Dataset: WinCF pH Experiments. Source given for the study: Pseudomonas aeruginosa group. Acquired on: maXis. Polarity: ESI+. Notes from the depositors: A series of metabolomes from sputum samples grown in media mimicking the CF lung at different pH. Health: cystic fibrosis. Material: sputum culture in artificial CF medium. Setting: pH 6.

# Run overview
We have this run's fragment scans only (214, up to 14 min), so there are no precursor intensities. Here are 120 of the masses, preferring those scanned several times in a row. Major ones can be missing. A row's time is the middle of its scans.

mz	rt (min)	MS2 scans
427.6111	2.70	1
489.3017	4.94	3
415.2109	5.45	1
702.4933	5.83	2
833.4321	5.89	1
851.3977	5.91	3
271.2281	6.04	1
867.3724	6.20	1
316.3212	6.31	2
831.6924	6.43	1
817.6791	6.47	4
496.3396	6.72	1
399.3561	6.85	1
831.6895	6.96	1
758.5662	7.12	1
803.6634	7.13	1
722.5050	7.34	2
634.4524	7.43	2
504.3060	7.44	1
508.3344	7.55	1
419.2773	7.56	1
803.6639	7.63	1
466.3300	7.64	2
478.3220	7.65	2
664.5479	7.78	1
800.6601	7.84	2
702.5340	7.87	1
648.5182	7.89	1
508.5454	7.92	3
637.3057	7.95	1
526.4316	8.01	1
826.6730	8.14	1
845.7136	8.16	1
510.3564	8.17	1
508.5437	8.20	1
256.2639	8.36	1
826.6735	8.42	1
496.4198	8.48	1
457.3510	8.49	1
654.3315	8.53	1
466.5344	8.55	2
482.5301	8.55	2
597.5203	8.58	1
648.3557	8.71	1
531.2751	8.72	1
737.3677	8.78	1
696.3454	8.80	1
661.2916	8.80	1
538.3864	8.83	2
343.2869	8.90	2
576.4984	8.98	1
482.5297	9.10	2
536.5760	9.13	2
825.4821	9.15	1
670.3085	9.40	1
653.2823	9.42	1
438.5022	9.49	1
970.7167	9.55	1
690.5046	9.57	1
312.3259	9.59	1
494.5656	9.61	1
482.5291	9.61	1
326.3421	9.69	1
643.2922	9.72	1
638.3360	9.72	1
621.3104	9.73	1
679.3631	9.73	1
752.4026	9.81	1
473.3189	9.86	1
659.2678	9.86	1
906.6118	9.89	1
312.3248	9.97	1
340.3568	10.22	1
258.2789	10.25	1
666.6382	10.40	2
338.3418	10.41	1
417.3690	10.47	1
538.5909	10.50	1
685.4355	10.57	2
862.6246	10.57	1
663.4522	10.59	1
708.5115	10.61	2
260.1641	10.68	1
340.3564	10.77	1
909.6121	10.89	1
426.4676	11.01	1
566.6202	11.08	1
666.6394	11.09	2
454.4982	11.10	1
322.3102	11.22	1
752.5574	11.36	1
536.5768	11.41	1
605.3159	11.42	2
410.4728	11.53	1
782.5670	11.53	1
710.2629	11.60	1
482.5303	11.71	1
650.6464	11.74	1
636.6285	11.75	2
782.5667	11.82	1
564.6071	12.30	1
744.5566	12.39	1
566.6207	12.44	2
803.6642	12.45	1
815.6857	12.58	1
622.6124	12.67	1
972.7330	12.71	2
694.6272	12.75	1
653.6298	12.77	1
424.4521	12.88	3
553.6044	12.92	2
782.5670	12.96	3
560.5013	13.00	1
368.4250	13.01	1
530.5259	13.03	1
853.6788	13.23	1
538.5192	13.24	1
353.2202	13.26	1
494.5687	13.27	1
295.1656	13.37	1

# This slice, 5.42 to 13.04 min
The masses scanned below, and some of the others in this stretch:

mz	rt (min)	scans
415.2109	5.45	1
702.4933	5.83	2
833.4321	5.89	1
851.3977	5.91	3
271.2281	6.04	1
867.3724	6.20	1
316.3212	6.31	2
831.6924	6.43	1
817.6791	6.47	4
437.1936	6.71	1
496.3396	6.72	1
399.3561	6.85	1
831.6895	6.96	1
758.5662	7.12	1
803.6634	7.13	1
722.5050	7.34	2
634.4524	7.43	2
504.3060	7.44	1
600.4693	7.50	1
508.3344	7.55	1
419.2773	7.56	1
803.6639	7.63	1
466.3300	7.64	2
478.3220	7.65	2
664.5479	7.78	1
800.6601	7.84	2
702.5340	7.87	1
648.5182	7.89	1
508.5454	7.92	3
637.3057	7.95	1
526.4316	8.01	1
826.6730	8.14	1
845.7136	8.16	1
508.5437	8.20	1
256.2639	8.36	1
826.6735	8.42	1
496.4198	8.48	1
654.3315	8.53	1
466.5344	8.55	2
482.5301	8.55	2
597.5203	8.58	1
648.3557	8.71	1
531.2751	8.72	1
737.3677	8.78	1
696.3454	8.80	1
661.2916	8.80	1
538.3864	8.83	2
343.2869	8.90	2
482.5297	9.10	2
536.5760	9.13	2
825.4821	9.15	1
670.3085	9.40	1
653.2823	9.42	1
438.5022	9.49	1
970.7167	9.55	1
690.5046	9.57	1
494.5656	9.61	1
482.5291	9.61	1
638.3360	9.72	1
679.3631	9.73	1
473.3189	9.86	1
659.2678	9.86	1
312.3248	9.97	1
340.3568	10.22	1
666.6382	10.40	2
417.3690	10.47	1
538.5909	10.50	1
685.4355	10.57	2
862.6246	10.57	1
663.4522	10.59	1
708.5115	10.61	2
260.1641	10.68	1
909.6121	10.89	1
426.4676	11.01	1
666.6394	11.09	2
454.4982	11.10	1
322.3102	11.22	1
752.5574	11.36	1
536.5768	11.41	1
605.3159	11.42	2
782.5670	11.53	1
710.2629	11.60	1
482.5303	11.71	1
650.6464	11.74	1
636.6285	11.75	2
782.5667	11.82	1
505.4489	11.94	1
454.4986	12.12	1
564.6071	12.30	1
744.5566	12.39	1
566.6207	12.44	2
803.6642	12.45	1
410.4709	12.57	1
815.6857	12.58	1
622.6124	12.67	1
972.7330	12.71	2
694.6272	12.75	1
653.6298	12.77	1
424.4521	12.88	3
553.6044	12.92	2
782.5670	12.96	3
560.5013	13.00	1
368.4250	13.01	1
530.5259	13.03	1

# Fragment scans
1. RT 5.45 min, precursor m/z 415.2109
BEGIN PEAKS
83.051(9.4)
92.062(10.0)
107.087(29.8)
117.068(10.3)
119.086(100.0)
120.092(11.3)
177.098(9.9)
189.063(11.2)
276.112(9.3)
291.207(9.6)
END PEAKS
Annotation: Likely formula C24H30O6 ([M+H]+, ion C24H31O6+).
Fragment ions:
119.086 C9H11+
92.062 C7H8+•

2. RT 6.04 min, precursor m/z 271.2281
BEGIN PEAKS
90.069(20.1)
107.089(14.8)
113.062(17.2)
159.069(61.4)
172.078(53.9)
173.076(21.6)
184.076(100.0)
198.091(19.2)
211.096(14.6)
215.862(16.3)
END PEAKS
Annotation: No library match. Formula: undetermined.

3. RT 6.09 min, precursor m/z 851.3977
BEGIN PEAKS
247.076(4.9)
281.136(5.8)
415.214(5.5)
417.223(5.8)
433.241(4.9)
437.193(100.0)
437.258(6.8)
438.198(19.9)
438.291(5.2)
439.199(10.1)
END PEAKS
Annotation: Best ion formula, uncertain: C48H60NaO12+. A better scan would help confirm this.
Fragment ions:
415.214 C17H35O11+
281.136 C13H22NaO5+
247.076 C17H11O2+

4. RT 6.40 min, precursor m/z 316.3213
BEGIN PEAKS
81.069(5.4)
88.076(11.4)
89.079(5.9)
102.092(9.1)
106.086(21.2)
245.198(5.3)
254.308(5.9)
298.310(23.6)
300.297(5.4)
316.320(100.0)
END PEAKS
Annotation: Ion formula C19H42NO2+; adduct and structure open.

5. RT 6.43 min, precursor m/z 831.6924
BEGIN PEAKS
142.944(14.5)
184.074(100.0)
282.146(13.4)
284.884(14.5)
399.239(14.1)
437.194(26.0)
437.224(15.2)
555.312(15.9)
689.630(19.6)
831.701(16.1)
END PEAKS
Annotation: Best ion formula, uncertain: C47H96N2O7P+. A better scan would help confirm this.

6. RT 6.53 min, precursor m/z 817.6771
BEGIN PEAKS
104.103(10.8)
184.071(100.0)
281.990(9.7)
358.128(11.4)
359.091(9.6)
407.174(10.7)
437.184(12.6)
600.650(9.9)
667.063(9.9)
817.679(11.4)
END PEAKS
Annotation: Best ion formula, uncertain: C46H94N2O7P+.

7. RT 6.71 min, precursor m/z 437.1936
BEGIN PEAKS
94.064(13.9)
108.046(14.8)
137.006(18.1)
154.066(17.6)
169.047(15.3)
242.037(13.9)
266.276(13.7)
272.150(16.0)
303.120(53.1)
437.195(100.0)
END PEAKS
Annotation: Best ion formula, uncertain: C24H30NaO6+. Another ion of the same compound would help confirm this. Much of the strong signal is not assigned to this ion.

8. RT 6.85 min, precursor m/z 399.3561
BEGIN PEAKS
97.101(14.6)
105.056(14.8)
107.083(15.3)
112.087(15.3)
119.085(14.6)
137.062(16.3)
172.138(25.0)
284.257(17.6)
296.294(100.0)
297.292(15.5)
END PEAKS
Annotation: Best ion formula, uncertain: C23H47N2O3+. A better scan would help confirm this. Much of the strong signal is not assigned to this ion.

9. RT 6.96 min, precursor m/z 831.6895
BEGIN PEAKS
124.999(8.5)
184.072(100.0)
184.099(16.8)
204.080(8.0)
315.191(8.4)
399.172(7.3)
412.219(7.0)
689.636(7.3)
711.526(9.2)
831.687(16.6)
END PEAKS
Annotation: Best ion formula, uncertain: C47H96N2O7P+. A better scan would help confirm this.
Fragment ions:
831.687 C47H96N2O7P+ precursor
204.080 C15H10N+
184.099 C12H12N2+•
124.999 C4HN2O3+

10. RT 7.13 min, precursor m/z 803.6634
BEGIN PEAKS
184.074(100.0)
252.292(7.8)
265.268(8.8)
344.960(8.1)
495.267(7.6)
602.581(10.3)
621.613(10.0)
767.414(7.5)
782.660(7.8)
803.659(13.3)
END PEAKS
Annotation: Best ion formula, uncertain: C45H92N2O7P+.
Fragment ions:
803.659 C45H92N2O7P+ precursor
602.581 C44H74+•

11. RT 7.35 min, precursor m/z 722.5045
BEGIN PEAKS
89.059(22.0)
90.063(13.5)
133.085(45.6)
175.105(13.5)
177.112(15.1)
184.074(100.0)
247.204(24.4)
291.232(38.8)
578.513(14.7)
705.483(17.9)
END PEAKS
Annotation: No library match. Formula: undetermined. Small ions: 89.059 C4H9O2+. Commonly read as 89.059 (polyethylene glycol unit), though other structures fit.

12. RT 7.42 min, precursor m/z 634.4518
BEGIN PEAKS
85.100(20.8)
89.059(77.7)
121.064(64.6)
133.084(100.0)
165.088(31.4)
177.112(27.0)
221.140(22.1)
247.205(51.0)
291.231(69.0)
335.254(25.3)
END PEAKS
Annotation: Ion formula C33H64NO10+; adduct and structure open.

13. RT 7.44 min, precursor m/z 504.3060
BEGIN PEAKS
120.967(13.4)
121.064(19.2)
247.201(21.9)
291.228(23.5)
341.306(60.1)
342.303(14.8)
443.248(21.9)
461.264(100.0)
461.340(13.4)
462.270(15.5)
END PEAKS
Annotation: Probably LPE 18:0, C23H48NO7P, as [M+Na]+.
Fragment ions:
461.264 C21H43NaO7P+ (C2H5N lost)
341.306 C21H41O3+ (C2H7NNaO4P lost)
291.228 C17H32NaO2+
121.064 C8H9O+

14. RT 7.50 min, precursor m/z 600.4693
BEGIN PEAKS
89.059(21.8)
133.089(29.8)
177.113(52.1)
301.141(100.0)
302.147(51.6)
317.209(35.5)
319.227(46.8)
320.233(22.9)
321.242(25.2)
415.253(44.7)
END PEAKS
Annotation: Ion formula C30H66NO10+; adduct and structure open.

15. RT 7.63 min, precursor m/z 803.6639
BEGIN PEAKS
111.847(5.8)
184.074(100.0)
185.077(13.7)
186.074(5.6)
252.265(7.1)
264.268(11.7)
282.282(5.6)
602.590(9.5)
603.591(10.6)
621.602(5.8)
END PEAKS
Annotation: Best ion formula, uncertain: C45H92N2O7P+.
Fragment ions:
264.268 C18H34N+

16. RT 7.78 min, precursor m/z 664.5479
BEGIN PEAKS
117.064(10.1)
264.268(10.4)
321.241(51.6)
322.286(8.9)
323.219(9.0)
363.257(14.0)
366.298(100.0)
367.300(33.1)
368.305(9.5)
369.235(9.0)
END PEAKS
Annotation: Best ion formula, uncertain: C40H74NO6+. A better scan would help confirm this.
Fragment ions:
366.298 C22H40NO3+
363.257 C25H33NO+•
323.219 C19H31O4+
321.241 C20H33O3+
264.268 C18H34N+

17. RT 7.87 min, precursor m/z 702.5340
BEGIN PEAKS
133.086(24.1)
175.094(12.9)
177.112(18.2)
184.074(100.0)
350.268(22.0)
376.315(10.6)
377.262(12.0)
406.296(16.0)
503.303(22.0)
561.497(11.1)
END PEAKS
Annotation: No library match. Formula: undetermined. Small ions: 133.086 C6H13O3+. Commonly read as 133.086 (polyethylene glycol unit), though other structures fit.

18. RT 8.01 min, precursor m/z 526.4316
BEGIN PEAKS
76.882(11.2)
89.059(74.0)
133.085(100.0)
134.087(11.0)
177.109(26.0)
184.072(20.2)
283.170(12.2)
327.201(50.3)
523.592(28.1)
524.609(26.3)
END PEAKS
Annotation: Best ion formula, uncertain: C27H60NO8+. This spectrum alone may not be enough to confirm it.
Candidates for C27H56O8 [M+NH4]+, with the chance of each:
11% CCCCCCCCCCCCCOCCOCCOCCOCCOCCOCCOCCO
9% CC(C)CCCCCCCCCCOCCOCCOCCOCCOCCOCCOCCO
80% not listed
Fragment ions:
327.201 C14H31O8+ (C13H29N lost)

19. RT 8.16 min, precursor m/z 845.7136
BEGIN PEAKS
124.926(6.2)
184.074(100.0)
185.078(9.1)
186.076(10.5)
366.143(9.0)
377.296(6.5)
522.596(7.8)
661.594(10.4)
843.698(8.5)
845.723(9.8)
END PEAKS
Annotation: Best ion formula, uncertain: C48H98N2O7P+. A better scan would help confirm this.
Fragment ions:
522.596 C36H76N+

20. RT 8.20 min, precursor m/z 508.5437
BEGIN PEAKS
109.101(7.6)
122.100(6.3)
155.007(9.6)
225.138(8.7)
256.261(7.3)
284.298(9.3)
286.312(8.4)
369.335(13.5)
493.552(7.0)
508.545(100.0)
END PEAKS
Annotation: Best ion formula, uncertain: C34H70NO+. A better scan would help confirm this.

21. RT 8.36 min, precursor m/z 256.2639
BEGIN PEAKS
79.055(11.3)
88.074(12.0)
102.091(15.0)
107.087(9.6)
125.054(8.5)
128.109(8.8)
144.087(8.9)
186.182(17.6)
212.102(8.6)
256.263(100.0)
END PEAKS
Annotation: Best ion formula, uncertain: C16H34NO+.

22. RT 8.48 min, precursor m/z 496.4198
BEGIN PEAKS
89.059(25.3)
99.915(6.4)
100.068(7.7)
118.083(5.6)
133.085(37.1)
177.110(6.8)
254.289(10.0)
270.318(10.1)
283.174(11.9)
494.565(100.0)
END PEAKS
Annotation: Best ion formula, uncertain: C26H58NO7+.

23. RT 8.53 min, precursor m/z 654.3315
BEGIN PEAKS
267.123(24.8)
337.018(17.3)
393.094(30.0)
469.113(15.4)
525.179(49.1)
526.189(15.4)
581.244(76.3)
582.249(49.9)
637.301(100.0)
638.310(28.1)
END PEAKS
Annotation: Best ion formula, uncertain: C33H54NO8P2+. This spectrum alone may not be enough to confirm it.
Candidates for C33H50O8P2 [M+NH4]+, with the chance of each:
30% CC(C)(C)c1ccc(OP2(=O)OCC3(CO2)COP(=O)(Oc2ccc(C(C)(C)C)cc2C(C)(C)C)OC3)c(C(C)(C)C)c1
70% not listed
Fragment ions:
638.310 C33H52O8P2+•
637.301 C33H51O8P2+ (NH3 lost)
582.249 C29H44O8P2+•
581.244 C29H43O8P2+ (C4H11N lost)
526.189 C25H36O8P2+•
525.179 C25H35O8P2+ (C8H19N lost)
267.123 C14H19O5+

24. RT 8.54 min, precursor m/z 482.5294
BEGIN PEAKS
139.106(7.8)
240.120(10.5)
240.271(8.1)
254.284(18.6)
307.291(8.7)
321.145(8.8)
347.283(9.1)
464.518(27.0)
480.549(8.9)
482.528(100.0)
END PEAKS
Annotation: Ion formula C32H68NO+; adduct and structure open. A better scan would help confirm this.

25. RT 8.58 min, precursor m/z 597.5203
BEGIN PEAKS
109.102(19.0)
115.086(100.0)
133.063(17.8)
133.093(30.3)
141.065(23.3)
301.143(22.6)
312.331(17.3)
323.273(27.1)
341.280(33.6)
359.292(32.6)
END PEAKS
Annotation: Best ion formula, uncertain: C35H69N2O5+.

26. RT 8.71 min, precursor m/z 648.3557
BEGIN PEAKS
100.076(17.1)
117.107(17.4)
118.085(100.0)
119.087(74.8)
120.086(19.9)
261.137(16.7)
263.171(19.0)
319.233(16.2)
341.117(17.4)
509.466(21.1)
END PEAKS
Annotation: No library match. Formula: undetermined. Small ions: 118.085 C5H12NO2+, 100.076 C5H10NO+.

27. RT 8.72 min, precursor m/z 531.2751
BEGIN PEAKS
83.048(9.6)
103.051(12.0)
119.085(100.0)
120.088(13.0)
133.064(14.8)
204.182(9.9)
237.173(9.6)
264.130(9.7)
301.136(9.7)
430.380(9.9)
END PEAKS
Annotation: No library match. Formula: undetermined. Small ions: 119.085 C9H11+.

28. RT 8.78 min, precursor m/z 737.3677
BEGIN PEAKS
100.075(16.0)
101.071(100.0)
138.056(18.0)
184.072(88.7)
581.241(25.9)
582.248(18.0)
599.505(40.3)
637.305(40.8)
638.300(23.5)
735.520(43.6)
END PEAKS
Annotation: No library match. Formula: undetermined. Small ions: 138.056 C7H8NO2+, 101.071 C4H9N2O+.

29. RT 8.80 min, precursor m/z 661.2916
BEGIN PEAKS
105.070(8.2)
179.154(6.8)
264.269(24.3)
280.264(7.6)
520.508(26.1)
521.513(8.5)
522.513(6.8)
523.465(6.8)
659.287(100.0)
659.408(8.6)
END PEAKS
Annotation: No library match. Formula: undetermined. Small ions: 105.070 C8H9+.

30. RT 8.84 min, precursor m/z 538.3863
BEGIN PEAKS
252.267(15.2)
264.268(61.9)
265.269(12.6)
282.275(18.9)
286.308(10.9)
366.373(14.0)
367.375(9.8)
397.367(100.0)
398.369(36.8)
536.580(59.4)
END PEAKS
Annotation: Best ion formula, uncertain: C27H57NO7P+. Likely class: Glycerophospholipids.
Fragment ions:
397.367 C25H49O3+ (C2H8NO4P lost)
366.373 C24H48NO+ (C3H9O6P lost)
264.268 C18H34N+
252.267 C17H34N+

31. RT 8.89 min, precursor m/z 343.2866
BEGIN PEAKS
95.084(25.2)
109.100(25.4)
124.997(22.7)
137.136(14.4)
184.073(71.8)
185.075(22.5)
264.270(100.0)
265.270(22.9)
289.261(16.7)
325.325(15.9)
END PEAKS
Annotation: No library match. Formula: undetermined.

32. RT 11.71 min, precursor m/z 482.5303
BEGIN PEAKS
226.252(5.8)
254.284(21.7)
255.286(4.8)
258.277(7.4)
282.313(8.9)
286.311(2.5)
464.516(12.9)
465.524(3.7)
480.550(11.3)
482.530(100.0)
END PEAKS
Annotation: Best ion formula, uncertain: C32H68NO+. This spectrum alone may not be enough to confirm it.
Candidates for C32H67NO [M+H]+, with the chance of each:
14% N-hexadecylhexadecan-1-amine oxide, CCCCCCCCCCCCCCCC[NH+]([O-])CCCCCCCCCCCCCCCC
86% not listed
Fragment ions:
482.530 C32H68NO+ precursor
464.516 C32H66N+ (H2O lost)
286.311 C18H40NO+ (C14H28 lost)
254.284 C17H36N+
226.252 C15H32N+

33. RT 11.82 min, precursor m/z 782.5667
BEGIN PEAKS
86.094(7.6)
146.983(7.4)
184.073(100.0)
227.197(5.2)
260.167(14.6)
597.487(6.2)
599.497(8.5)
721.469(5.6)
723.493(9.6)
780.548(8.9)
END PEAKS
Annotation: Probably PC 36:4, C44H80NO8P, as [M+H]+.
Fragment ions:
723.493 C41H72O8P+ (C3H9N lost)
146.983 C4H4O4P+

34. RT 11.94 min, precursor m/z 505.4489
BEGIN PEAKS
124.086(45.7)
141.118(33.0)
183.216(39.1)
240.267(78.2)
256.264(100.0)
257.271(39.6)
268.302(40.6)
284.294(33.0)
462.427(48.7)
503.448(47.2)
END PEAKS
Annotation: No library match. Formula candidates: C30H57N4O2+, score 0.09.

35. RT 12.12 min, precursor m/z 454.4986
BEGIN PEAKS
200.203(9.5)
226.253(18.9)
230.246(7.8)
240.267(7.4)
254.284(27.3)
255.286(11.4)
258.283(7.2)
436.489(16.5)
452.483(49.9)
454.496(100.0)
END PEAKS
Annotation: Best ion formula, uncertain: C30H64NO+.

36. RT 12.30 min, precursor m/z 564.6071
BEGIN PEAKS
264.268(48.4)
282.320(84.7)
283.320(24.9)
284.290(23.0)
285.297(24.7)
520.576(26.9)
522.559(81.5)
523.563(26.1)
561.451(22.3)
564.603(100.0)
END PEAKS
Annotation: Best ion formula, uncertain: C38H78NO+. Much of the strong signal is not assigned to this ion.

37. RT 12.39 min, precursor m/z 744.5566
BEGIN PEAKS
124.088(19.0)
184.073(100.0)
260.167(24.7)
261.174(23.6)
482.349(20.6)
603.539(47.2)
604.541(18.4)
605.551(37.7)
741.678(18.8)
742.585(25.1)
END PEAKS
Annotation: Best ion formula, uncertain: C41H79NO8P+.

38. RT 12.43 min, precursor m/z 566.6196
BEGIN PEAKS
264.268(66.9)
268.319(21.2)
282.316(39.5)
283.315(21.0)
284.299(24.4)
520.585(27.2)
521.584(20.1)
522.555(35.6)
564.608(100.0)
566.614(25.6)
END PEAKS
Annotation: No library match. Formula candidates: C38H80NO+, score 0.17.

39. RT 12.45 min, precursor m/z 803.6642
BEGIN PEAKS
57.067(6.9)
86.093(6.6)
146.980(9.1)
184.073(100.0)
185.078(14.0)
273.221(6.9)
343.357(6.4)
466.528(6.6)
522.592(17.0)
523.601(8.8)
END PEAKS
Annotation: Best ion formula, uncertain: C45H92N2O7P+.
Fragment ions:
343.357 C22H47O2+
273.221 C19H29O+

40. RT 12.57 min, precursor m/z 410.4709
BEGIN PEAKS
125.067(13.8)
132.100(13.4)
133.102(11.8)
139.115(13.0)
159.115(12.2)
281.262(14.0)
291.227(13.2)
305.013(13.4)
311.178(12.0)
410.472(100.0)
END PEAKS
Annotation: Best ion formula, uncertain: C28H60N+. A better scan would help confirm this. Much of the strong signal is not assigned to this ion.

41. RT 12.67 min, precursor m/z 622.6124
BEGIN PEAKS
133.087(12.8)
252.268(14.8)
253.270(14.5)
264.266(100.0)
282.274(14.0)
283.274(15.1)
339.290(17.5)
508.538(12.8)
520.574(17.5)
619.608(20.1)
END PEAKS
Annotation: Best ion formula, uncertain: C40H80NO3+.

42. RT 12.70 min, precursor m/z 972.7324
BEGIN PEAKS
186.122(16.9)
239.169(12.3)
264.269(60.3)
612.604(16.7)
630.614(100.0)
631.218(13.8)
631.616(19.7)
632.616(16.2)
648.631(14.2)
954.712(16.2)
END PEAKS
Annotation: Probably Hex2Cer 42:2;O2, C54H101NO13, as [M+H]+.
Fragment ions:
648.631 C42H82NO3+
630.614 C42H80NO2+
264.269 C18H34N+

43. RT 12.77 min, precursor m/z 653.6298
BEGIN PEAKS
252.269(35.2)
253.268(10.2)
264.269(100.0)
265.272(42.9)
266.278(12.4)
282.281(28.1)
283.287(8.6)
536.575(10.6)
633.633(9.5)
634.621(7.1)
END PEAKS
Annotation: Tentatively the lipid Cer 41:1;O3 (C41H81NO4, [M+H]+). What was isolated is the M+1 isotope of that ion.

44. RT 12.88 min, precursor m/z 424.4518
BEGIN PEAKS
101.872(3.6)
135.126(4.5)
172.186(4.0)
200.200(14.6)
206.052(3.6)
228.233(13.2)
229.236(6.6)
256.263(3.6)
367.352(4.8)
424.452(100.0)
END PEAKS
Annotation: Best ion formula, uncertain: C28H58NO+.

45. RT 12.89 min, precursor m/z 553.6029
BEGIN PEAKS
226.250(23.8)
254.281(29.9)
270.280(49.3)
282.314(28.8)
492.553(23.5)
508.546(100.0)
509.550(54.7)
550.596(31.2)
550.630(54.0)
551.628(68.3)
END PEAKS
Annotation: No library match. Formula: undetermined. Neutral losses: C2H7N to 508.546.

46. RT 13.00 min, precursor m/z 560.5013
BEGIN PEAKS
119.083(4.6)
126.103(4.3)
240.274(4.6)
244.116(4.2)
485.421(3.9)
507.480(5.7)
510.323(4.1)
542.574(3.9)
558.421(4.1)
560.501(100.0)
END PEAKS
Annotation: Ion formula C34H67NNaO3+; adduct and structure open. Another ion of the same compound would help confirm this.

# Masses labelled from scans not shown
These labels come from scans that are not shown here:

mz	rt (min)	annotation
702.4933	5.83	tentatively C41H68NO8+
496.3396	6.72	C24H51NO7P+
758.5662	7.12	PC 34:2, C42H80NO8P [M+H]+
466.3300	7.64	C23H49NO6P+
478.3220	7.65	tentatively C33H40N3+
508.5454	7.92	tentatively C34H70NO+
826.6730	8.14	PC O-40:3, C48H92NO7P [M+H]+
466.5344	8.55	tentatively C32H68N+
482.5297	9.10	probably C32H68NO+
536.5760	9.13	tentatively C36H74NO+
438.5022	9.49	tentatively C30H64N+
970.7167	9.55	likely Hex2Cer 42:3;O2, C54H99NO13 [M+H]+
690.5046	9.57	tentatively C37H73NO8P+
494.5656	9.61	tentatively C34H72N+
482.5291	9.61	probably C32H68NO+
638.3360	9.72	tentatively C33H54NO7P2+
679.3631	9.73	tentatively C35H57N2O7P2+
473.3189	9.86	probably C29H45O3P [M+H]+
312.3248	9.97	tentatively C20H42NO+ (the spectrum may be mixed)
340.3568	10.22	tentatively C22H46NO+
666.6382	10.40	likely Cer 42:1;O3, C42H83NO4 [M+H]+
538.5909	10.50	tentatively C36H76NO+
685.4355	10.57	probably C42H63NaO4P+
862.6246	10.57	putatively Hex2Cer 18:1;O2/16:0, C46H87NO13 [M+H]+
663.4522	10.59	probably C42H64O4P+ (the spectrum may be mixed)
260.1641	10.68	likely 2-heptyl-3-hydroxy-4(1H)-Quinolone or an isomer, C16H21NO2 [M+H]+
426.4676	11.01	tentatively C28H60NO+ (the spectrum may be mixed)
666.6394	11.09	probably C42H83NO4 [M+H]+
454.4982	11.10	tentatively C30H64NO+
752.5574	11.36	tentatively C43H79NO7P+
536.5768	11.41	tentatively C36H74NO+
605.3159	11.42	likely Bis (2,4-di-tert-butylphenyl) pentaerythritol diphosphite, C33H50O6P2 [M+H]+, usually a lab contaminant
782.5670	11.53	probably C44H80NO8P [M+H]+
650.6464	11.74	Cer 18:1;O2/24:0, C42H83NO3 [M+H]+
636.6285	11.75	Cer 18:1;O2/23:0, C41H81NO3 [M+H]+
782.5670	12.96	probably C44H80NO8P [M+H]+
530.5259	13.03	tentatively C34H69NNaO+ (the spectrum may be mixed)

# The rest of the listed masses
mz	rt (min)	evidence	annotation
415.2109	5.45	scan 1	probably C24H30O6 [M+H]+
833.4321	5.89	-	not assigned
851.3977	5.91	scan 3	tentatively C48H60NaO12+
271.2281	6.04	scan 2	not assigned
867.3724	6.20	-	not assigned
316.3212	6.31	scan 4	probably C19H42NO2+
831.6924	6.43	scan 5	tentatively C47H96N2O7P+
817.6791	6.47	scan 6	tentatively C46H94N2O7P+
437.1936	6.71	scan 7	tentatively C24H30NaO6+ (the spectrum may be mixed)
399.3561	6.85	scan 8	tentatively C23H47N2O3+ (the spectrum may be mixed)
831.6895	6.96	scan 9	tentatively C47H96N2O7P+
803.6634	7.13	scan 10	tentatively C45H92N2O7P+
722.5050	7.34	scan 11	not assigned
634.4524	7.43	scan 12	probably C33H64NO10+
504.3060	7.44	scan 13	likely LPE 18:0, C23H48NO7P [M+Na]+
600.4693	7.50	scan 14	probably C30H66NO10+
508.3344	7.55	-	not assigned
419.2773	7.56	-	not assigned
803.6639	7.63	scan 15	tentatively C45H92N2O7P+
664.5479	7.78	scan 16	tentatively C40H74NO6+
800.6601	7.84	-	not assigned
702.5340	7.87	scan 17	not assigned
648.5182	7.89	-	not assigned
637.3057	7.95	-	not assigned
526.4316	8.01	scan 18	tentatively C27H60NO8+
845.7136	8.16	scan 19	tentatively C48H98N2O7P+
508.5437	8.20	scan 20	tentatively C34H70NO+
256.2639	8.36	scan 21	tentatively C16H34NO+
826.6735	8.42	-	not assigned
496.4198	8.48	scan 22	tentatively C26H58NO7+
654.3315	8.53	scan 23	tentatively C33H54NO8P2+
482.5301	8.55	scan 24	probably C32H68NO+
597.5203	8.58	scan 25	tentatively C35H69N2O5+
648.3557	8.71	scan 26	not assigned
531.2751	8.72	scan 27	not assigned
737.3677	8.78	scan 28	not assigned
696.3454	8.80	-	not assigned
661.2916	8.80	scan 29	not assigned
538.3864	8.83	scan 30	tentatively C27H57NO7P+
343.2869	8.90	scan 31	not assigned
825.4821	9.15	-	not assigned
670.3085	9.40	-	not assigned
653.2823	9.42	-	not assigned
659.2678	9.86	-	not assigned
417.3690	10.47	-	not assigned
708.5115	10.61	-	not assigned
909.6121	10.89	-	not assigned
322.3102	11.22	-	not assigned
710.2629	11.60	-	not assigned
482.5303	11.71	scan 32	tentatively C32H68NO+
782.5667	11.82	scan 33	likely PC 36:4, C44H80NO8P [M+H]+
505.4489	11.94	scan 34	not assigned
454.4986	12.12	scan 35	tentatively C30H64NO+
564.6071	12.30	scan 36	tentatively C38H78NO+ (the spectrum may be mixed)
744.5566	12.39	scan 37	tentatively C41H79NO8P+
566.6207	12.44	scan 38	not assigned
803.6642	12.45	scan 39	tentatively C45H92N2O7P+
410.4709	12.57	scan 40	tentatively C28H60N+ (the spectrum may be mixed)
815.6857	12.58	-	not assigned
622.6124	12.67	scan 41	tentatively C40H80NO3+
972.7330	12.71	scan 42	likely Hex2Cer 42:2;O2, C54H101NO13 [M+H]+
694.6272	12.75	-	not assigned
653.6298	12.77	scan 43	perhaps an isotope peak of C41H82NO4+
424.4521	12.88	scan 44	tentatively C28H58NO+
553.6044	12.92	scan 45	not assigned
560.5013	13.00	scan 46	probably C34H67NNaO3+
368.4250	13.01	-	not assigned